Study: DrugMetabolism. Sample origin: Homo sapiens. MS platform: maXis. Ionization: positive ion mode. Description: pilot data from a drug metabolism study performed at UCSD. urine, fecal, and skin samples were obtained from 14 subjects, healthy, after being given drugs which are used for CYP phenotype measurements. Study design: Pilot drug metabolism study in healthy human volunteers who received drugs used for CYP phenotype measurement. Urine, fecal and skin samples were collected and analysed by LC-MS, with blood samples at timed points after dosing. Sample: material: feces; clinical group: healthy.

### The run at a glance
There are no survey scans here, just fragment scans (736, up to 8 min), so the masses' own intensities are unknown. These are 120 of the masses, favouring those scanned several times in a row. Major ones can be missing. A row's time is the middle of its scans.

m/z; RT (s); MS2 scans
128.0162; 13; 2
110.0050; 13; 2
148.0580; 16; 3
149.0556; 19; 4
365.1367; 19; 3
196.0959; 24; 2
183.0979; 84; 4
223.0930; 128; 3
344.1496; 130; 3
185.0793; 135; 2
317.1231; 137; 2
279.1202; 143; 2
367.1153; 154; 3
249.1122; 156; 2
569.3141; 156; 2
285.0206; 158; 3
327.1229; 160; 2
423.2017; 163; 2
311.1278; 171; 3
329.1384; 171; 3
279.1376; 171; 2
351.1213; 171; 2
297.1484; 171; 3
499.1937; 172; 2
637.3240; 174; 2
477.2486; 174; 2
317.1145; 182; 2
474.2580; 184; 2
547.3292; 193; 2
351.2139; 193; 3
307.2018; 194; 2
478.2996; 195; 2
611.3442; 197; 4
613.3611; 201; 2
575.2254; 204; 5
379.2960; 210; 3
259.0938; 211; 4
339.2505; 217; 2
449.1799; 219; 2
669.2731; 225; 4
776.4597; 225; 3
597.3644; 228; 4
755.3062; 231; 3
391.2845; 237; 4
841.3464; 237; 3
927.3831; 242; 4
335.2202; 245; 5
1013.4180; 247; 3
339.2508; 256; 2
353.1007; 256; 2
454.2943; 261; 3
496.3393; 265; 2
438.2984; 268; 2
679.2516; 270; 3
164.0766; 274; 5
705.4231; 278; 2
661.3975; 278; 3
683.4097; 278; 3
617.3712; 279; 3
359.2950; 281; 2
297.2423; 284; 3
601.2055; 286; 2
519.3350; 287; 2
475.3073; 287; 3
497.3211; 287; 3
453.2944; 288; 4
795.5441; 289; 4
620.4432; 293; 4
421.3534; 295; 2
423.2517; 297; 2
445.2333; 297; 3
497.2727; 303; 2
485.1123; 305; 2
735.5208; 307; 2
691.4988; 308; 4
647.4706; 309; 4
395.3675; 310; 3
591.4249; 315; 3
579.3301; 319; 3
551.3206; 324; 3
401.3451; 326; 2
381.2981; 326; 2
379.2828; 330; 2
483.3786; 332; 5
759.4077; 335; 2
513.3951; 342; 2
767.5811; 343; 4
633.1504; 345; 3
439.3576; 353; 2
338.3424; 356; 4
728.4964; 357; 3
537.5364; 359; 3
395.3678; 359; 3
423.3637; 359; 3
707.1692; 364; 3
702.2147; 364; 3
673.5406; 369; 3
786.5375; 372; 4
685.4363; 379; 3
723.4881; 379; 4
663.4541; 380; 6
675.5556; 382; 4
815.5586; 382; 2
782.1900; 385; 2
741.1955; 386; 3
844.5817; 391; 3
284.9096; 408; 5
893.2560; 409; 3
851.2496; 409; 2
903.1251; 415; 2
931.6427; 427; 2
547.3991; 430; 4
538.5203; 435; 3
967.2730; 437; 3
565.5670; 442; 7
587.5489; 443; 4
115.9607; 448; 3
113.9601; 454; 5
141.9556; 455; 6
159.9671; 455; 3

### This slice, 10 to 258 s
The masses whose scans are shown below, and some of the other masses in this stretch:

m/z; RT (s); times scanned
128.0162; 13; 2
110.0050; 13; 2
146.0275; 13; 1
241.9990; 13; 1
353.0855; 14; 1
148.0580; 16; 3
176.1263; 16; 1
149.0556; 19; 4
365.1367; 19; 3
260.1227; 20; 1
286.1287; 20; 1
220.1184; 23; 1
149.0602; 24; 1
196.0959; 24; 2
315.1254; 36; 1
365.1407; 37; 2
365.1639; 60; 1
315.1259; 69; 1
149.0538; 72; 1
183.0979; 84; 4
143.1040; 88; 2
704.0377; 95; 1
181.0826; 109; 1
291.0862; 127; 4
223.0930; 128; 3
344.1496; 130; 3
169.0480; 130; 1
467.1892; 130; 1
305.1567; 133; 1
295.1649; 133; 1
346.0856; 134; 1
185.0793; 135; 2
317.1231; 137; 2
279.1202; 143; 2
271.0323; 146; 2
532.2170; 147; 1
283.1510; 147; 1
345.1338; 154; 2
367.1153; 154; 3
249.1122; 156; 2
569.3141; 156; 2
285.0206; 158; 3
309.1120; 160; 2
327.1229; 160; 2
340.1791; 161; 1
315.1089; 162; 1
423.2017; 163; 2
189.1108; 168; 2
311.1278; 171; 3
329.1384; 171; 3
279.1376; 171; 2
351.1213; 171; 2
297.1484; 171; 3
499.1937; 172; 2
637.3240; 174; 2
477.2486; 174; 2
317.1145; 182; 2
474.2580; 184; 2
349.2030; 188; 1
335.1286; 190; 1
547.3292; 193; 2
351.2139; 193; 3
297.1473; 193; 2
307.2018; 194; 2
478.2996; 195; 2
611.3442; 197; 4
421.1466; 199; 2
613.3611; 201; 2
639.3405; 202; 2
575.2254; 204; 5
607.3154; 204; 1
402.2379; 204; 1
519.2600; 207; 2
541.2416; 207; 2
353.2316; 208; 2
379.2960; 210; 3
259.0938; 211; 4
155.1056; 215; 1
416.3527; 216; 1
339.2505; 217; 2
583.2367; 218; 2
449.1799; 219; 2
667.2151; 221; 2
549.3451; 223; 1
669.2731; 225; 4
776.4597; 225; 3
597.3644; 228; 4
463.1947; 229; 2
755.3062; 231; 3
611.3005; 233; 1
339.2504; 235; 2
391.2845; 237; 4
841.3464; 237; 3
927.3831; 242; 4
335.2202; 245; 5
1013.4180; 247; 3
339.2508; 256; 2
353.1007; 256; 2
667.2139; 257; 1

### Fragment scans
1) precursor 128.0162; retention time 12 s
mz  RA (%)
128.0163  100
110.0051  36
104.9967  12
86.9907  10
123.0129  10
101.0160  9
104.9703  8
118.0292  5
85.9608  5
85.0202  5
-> Ion C5H6NOS+, likely [M+H]+ of C5H5NOS; structure open.

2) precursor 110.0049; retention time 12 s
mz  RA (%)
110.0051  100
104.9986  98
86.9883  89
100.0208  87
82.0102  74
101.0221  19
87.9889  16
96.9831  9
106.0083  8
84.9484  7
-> Comes out with scan 1, and the two masses fit one molecule, C5H5NOS, as [M+H]+ there and [M+H-H2O]+ here. The ion is then C5H4NS+.

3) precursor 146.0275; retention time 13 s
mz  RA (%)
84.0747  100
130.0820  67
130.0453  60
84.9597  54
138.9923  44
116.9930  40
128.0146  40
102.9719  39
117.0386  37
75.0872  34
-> Composition C5H8NO2S+; not identified further. This ion alone may not settle the call. Some main peaks are unassigned, so the spectrum may be mixed.

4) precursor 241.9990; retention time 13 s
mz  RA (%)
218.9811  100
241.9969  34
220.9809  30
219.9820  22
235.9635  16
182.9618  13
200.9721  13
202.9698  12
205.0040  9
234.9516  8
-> Likely inorganic or metal-containing ion.

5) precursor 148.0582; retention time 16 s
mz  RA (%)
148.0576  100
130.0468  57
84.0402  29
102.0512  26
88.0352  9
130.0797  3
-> Best ion formula, uncertain: C3H11NNaO4+. This ion alone may not settle the call.
Annotated peaks:
- 148.0576 = precursor
- 130.0468 = C3H9NNaO3+ (loss of H2O)
- 84.0402 = C2H7NNaO+ (loss of CH2O2 + H2O)

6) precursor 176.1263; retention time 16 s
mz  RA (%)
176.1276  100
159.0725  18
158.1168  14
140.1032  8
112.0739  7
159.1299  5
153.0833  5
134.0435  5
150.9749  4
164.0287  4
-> Best ion formula, uncertain: C8H18NO3+. A better scan would help confirm this.

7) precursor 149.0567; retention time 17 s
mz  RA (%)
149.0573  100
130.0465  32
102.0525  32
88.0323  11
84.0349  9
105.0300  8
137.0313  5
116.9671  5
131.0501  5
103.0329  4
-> Best ion formula, uncertain: C7H10NaO2+. A better scan would help confirm this.

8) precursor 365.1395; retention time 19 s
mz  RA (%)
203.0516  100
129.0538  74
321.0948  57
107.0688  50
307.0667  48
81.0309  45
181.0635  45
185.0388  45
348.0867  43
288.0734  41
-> Best ion formula, uncertain: C20H22NaO5+. This ion alone may not settle the call.

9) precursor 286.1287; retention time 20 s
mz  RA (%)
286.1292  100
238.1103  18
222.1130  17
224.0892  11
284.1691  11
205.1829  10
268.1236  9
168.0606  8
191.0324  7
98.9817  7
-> Best ion formula, uncertain: C13H20NO6+. A better scan would help confirm this.

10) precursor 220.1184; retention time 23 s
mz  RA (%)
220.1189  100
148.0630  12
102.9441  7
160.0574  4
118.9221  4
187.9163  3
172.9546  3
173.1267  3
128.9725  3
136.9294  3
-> Composition C10H14N5O+; not identified further. A better scan would help confirm this.

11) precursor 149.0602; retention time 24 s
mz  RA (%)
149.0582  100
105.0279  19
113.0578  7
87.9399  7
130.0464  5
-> Best ion formula, uncertain: C9H9O2+. May be an in-source fragment.

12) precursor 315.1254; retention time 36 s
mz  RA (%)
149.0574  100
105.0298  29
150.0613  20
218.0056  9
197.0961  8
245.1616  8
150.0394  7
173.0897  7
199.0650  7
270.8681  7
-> [M+H]+ of C18H18O5, probably Diethylene glycol dibenzoate, O=C(OCCOCCOC(=O)c1ccccc1)c1ccccc1. A better scan would help confirm this.
Annotated peaks:
- 197.0961 = C14H13O+ (loss of C4H6O4)
- 149.0574 = C9H9O2+ (piece *CCOC(=O)c1ccccc1)
Chance of each structure for C18H18O5 [M+H]+:
- Diethylene glycol dibenzoate, O=C(OCCOCCOC(=O)c1ccccc1)c1ccccc1 (72%)
- other (28%)

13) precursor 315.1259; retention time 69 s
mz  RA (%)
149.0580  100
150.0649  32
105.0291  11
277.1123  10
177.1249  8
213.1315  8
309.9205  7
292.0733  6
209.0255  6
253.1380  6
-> [M+H]+ of C18H18O5, probably Diethylene glycol dibenzoate, O=C(OCCOCCOC(=O)c1ccccc1)c1ccccc1. A better scan would help confirm this.
Annotated peaks:
- 149.0580 = C9H9O2+ (piece *CCOC(=O)c1ccccc1)
Chance of each structure for C18H18O5 [M+H]+:
- Diethylene glycol dibenzoate, O=C(OCCOCCOC(=O)c1ccccc1)c1ccccc1 (82%)
- other (18%)

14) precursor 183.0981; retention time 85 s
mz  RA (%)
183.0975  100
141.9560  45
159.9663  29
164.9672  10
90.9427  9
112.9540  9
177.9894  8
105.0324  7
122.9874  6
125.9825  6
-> Likely inorganic or metal-containing ion. A better scan would help confirm this.

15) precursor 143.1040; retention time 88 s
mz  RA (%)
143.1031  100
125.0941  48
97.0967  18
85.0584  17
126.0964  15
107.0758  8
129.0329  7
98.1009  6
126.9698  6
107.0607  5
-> Best ion formula, uncertain: C6H16NaO2+. This ion alone may not settle the call.

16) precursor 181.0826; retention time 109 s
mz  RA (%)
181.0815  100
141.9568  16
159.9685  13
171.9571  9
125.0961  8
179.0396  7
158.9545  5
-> Likely inorganic or metal-containing ion. A better scan would help confirm this.

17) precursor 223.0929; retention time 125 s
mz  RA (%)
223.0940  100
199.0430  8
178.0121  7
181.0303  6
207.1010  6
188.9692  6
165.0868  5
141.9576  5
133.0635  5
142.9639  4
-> Best ion formula, uncertain: C10H16NaO4+. A better scan would help confirm this.

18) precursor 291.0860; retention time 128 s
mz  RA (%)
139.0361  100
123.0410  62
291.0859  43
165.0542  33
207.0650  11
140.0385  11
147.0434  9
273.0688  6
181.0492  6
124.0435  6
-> Composition C15H15O6+; not identified further. A better scan would help confirm this. Some main peaks are unassigned, so the spectrum may be mixed.

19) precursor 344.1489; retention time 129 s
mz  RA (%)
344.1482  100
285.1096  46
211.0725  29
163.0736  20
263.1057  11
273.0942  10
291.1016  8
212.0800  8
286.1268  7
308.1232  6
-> Best ion formula, uncertain: C19H22NO5+.
Annotated peaks:
- 344.1482 = precursor
- 291.1016 = C19H15O3+ (loss of 2 H2O + NH3)
- 285.1096 = C17H17O4+ (loss of C2H5NO)
- 263.1057 = C18H15O2+
- 211.0725 = C14H11O2+ (loss of C5H11NO3)
- 163.0736 = C10H11O2+ (loss of C9H11NO3)

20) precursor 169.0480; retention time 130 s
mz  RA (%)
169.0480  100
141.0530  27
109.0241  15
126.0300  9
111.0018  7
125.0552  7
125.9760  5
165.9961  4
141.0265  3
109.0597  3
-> Best ion formula, uncertain: C8H9O4+.

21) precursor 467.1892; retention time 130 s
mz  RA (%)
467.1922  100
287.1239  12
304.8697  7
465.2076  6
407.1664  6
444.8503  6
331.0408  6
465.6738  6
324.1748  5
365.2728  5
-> Precursor loses C2H4O2 to 407.1664, C6H12O6 to 287.1239.

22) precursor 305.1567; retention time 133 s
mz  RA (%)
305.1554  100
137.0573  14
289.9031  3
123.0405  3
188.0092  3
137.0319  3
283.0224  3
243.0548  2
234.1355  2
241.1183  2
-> Best ion formula, uncertain: C12H26NaO7+. This ion alone may not settle the call.

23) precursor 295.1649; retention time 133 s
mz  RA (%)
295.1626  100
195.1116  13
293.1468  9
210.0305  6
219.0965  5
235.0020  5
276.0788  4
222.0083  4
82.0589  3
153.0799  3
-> Composition C15H23N2O4+; not identified further. A better scan would help confirm this.

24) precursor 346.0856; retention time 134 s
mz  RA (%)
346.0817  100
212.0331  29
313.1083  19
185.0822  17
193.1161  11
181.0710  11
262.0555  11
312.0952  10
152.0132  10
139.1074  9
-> Ion C16H16N3O4S+, likely [M+H]+ of C16H15N3O4S; structure open. Class: Benzimidazoles. A better scan would help confirm this.
Annotated peaks:
- 346.0817 = precursor
- 312.0952 = C16H14N3O4+ (loss of H2S)
Chance of each structure for C16H15N3O4S [M+H]+:
- COc1c(C(=O)O)cnc(CSc2nc3ccc(O)cc3[nH]2)c1C (in silico) (17%)
- other (83%)

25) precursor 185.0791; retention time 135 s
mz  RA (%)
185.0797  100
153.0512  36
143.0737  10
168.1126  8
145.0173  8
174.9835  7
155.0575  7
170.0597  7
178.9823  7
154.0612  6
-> Composition C9H13O4+; not identified further. A better scan would help confirm this.

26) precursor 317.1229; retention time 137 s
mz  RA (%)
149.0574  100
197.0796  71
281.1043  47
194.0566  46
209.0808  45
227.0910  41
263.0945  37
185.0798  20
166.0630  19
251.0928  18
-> Ion C14H21O8+, likely [M+H]+ of C14H20O8; structure open.
Annotated peaks:
- 251.0928 = C13H15O5+
- 227.0910 = C11H15O5+ (loss of C3H6O3)
- 209.0808 = C11H13O4+ (loss of C3H8O4)
- 197.0796 = C10H13O4+ (loss of C4H8O4)
- 185.0798 = C9H13O4+ (loss of C5H8O4)
- 149.0574 = C9H9O2+ (loss of C5H12O6)

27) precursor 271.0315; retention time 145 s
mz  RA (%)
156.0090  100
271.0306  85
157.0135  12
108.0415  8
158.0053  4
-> [M+H]+ of C9H10N4O2S2, probably sulfamethizole, Cc1nnc(NS(=O)(=O)c2ccc(N)cc2)s1. A better scan would help confirm this.
Chance of each structure for C9H10N4O2S2 [M+H]+:
- sulfamethizole, Cc1nnc(NS(=O)(=O)c2ccc(N)cc2)s1 (76%)
- other (24%)

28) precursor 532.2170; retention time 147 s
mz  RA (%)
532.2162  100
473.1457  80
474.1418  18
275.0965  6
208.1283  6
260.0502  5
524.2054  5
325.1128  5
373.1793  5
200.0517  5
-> Precursor loses C3H9N to 473.1457. Ranked ion formulas (unconfirmed): C27H34NO10+ 0.28.

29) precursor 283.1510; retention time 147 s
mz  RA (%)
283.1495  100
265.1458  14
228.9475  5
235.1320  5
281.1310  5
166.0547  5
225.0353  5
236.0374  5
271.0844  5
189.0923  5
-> Best ion formula, uncertain: C15H23O5+. A better scan would help confirm this.

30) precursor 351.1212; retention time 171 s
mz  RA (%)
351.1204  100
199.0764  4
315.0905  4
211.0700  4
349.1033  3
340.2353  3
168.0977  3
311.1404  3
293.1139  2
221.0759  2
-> Composition C19H20NaO5+; not identified further. This ion alone may not settle the call.

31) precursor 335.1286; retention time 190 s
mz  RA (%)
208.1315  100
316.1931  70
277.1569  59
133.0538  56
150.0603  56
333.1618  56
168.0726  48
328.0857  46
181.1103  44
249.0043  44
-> Composition C19H20NaO4+; not identified further. This ion alone may not settle the call. Some main peaks are unassigned, so the spectrum may be mixed.

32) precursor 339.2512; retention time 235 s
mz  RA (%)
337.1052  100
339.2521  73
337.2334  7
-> Best ion formula, uncertain: C18H36NaO4+. A better scan would help confirm this.

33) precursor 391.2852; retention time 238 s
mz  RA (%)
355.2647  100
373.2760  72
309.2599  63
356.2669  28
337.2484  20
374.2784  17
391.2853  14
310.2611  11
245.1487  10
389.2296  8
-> Tentatively 12-Ketolithocholic acid, CC(CCC(=O)O)C1CCC2C3CCC4CC(O)CCC4(C)C3CC(=O)C12C (C24H38O4, [M+H]+). Class: Steroids and steroid derivatives.
Annotated peaks:
- 391.2853 = precursor
- 373.2760 = C24H37O3+ (loss of H2O)
- 355.2647 = C24H35O2+ (loss of 2 H2O)
- 337.2484 = C24H33O+ (loss of 3 H2O)
Chance of each structure for C24H38O4 [M+H]+:
- 12-Ketolithocholic acid, CC(CCC(=O)O)C1CCC2C3CCC4CC(O)CCC4(C)C3CC(=O)C12C (58%)
- CC(CCC(=O)O)C1CCC2C3CCC4CCCCC4(C)C3C(=O)C(O)C12C (7%)
- 3beta-Hydroxy-11-oxo-5beta-cholan-24-oic Acid, CC(CCC(=O)O)C1CCC2C3CCC4CC(O)CCC4(C)C3C(=O)CC12C (4%)
- 3a,7k-chenodeoxy-cholic-acid, CC(CCC(=O)O)C1CCC2C3C(=O)CC4CC(O)CCC4(C)C3CCC12C (4%)
- 7beta-Hydroxy-12-oxo-5beta-cholan-24-oic Acid, CC(CCC(=O)O)C1CCC2C3C(O)CC4CCCCC4(C)C3CC(=O)C12C (4%)
- other (23%)

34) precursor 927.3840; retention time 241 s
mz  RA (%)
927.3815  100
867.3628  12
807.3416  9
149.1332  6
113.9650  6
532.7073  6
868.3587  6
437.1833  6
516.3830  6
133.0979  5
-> Precursor loses C2H4O2 to 867.3628. Small ions: 149.1332 C11H17+.

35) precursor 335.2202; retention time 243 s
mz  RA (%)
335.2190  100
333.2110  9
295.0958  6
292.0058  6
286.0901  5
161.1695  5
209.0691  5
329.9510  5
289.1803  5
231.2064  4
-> Best ion formula, uncertain: C18H32NaO4+. A better scan would help confirm this.

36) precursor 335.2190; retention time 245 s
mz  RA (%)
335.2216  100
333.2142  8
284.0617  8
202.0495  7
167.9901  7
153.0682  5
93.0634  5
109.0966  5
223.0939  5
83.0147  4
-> Best ion formula, uncertain: C18H32NaO4+. A better scan would help confirm this.

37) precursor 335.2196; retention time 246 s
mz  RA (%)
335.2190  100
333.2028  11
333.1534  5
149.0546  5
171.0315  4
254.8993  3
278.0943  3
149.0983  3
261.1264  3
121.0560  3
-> Best ion formula, uncertain: C18H32NaO4+. A better scan would help confirm this.

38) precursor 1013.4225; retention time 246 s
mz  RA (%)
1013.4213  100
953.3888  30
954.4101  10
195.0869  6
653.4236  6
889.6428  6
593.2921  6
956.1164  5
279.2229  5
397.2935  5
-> Best ion formula, uncertain: C46H70NaO23+. A better scan would help confirm this.
Annotated peaks:
- 1013.4213 = precursor
- 953.3888 = C44H66NaO21+ (loss of C2H4O2)
- 195.0869 = C7H15O6+

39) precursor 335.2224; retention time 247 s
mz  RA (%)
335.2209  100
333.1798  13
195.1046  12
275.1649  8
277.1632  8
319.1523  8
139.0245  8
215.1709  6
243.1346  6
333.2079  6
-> Best ion formula, uncertain: C18H32NaO4+. A better scan would help confirm this.

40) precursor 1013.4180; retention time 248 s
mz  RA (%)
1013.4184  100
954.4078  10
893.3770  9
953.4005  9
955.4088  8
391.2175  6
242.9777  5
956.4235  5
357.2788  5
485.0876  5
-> Best ion formula, uncertain: C46H70NaO23+. A better scan would help confirm this.
Annotated peaks:
- 1013.4184 = precursor
- 357.2788 = C24H37O2+

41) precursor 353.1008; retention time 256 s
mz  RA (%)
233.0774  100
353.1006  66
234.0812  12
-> Ion C18H18NaO6+, likely [M+Na]+ of C18H18O6; structure open. A better scan would help confirm this.
Chance of each structure for C18H18O6 [M+Na]+:
- 4-(2-hydroxybenzoyl)oxybutyl 2-hydroxybenzoate, O=C(OCCCCOC(=O)c1ccccc1O)c1ccccc1O (in silico) (14%)
- 3-(2-hydroxybenzoyl)oxybutyl 2-hydroxybenzoate, CC(CCOC(=O)c1ccccc1O)OC(=O)c1ccccc1O (5%)
- other (81%)

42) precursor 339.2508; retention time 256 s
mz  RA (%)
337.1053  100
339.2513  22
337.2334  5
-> Best ion formula, uncertain: C18H36NaO4+. Some main peaks are unassigned, so the spectrum may be mixed.

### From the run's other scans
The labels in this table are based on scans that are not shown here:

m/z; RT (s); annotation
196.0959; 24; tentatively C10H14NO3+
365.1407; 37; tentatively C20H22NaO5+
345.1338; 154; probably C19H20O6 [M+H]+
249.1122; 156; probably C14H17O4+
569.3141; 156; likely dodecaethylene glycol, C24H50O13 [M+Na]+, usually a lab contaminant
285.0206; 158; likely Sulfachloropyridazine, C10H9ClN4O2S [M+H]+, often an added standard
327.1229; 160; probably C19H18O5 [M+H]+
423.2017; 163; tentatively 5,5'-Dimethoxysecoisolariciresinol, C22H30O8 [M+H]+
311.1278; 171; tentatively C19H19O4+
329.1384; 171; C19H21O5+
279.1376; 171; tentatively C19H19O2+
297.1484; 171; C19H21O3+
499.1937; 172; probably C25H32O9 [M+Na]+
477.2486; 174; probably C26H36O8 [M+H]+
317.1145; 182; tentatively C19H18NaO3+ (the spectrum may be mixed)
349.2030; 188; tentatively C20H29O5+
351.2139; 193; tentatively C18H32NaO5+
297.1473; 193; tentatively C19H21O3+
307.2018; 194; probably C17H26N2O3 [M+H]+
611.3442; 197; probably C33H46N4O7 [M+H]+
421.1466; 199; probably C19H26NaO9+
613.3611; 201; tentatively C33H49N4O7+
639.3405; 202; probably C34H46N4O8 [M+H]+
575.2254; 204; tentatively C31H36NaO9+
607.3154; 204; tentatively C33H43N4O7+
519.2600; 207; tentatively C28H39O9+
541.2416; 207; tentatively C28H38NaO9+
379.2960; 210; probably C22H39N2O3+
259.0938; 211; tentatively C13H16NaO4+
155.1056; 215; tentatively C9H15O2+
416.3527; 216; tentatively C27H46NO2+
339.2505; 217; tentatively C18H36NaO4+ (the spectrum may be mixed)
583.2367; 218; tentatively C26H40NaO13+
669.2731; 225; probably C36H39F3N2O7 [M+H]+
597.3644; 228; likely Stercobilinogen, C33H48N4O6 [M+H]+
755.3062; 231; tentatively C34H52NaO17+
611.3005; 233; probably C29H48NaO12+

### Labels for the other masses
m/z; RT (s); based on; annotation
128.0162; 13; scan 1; probably C5H5NOS [M+H]+
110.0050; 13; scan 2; tentatively C5H4NS+ (the spectrum may be mixed)
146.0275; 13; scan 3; probably C5H8NO2S+ (the spectrum may be mixed)
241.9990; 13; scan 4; probably an inorganic or metal-containing ion
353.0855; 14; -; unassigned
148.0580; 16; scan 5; tentatively C3H11NNaO4+
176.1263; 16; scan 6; tentatively C8H18NO3+
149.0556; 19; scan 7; tentatively C7H10NaO2+
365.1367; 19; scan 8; tentatively C20H22NaO5+
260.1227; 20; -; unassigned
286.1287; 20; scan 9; tentatively C13H20NO6+
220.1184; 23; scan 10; probably C10H14N5O+
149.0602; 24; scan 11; tentatively C9H9O2+
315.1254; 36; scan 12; likely Diethylene glycol dibenzoate, C18H18O5 [M+H]+, usually a lab contaminant
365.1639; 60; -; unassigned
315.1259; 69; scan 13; likely Diethylene glycol dibenzoate, C18H18O5 [M+H]+, usually a lab contaminant
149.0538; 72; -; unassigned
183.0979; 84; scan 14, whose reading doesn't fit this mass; unassigned
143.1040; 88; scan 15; tentatively C6H16NaO2+
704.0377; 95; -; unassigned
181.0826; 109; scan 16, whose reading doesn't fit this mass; unassigned
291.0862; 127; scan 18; probably C15H15O6+ (the spectrum may be mixed)
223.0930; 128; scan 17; tentatively C10H16NaO4+
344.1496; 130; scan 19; tentatively C19H22NO5+
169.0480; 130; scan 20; tentatively C8H9O4+
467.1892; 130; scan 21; unassigned
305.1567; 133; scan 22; tentatively C12H26NaO7+
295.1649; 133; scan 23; probably C15H23N2O4+
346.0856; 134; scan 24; probably C16H15N3O4S [M+H]+
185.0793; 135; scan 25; probably C9H13O4+
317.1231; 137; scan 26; probably C14H20O8 [M+H]+
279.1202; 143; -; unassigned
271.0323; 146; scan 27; likely sulfamethizole, C9H10N4O2S2 [M+H]+, often an added standard
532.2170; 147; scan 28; unassigned
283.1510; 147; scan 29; tentatively C15H23O5+
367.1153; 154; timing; probably [M+Na]+ of the molecule that gives 345.1338 (C19H20O6)
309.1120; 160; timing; probably [M+H-H2O]+ of the molecule that gives 327.1229 (C19H18O5)
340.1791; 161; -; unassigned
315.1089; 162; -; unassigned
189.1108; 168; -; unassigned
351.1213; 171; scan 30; probably C19H20NaO5+
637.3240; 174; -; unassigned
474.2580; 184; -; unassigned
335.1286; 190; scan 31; probably C19H20NaO4+ (the spectrum may be mixed)
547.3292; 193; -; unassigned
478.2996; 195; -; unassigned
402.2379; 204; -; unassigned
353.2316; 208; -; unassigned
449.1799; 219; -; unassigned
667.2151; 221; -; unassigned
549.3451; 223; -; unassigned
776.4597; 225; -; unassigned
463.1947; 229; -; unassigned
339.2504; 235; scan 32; tentatively C18H36NaO4+
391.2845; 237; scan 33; tentatively 12-Ketolithocholic acid, C24H38O4 [M+H]+
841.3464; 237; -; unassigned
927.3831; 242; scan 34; unassigned
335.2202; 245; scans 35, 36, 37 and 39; tentatively C18H32NaO4+
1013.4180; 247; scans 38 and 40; tentatively C46H70NaO23+
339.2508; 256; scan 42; tentatively C18H36NaO4+ (the spectrum may be mixed)
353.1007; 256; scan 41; probably C18H18O6 [M+Na]+
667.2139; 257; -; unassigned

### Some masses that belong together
- At 154 s, 2 masses probably come from one molecule, C19H20O6: 345.1338 [M+H]+ and 367.1153 [M+Na]+.
- At 160 s, 2 masses probably come from one molecule, C19H18O5: 327.1229 [M+H]+ and 309.1120 [M+H-H2O]+.